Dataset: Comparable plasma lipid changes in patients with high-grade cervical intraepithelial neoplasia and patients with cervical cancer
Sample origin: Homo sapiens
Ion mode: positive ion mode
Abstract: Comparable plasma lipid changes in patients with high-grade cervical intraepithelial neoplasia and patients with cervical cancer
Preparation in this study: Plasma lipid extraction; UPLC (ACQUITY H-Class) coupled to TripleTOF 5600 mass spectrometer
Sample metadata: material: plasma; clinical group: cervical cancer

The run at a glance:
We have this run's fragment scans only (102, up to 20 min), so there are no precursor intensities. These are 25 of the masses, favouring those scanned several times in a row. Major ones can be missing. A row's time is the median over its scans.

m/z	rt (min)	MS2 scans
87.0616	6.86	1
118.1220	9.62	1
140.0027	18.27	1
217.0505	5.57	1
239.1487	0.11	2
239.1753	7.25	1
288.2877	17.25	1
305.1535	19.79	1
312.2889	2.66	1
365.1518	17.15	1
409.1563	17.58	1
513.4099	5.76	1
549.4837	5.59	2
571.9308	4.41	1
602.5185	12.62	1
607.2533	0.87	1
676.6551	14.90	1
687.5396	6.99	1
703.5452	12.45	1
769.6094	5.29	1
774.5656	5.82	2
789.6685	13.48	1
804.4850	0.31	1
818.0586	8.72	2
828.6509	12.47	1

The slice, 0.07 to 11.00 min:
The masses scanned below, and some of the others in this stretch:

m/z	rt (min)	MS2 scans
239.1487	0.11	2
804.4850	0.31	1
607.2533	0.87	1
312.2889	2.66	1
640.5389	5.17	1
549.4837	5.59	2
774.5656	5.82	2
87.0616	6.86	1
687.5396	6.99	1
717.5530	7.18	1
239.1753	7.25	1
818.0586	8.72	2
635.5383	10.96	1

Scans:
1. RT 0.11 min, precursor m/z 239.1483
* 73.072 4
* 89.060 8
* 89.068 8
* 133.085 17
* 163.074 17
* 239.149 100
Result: Likely pentaethylene glycol, OCCOCCOCCOCCOCCO (C10H22O6, [M+H]+).

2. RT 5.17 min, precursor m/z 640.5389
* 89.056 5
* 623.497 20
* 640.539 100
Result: Likely inorganic or metal-containing ion.

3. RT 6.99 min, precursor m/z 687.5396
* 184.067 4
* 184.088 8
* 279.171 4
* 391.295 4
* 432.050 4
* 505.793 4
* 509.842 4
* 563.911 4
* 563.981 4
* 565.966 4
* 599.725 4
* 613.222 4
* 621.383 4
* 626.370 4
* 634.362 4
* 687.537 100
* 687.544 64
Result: Ion formula probably C38H76N2O6P+. This scan alone may not settle the call.

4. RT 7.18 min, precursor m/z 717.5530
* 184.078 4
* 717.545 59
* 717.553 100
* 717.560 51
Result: Ion formula probably C39H78N2O7P+. This scan alone may not settle the call.

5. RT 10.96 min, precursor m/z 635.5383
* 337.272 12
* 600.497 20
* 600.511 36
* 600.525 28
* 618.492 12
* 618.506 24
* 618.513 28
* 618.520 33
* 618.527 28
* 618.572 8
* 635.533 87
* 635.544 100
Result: Likely inorganic or metal-containing ion.

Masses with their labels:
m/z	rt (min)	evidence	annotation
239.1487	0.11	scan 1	likely pentaethylene glycol, C10H22O6 [M+H]+, usually a lab contaminant
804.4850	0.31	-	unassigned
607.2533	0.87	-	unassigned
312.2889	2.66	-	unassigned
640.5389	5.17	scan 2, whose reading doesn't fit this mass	unassigned
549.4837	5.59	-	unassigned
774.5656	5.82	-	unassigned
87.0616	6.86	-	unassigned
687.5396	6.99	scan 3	tentatively C38H76N2O6P+
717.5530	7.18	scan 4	tentatively C39H78N2O7P+
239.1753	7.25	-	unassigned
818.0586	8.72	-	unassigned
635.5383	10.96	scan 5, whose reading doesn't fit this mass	unassigned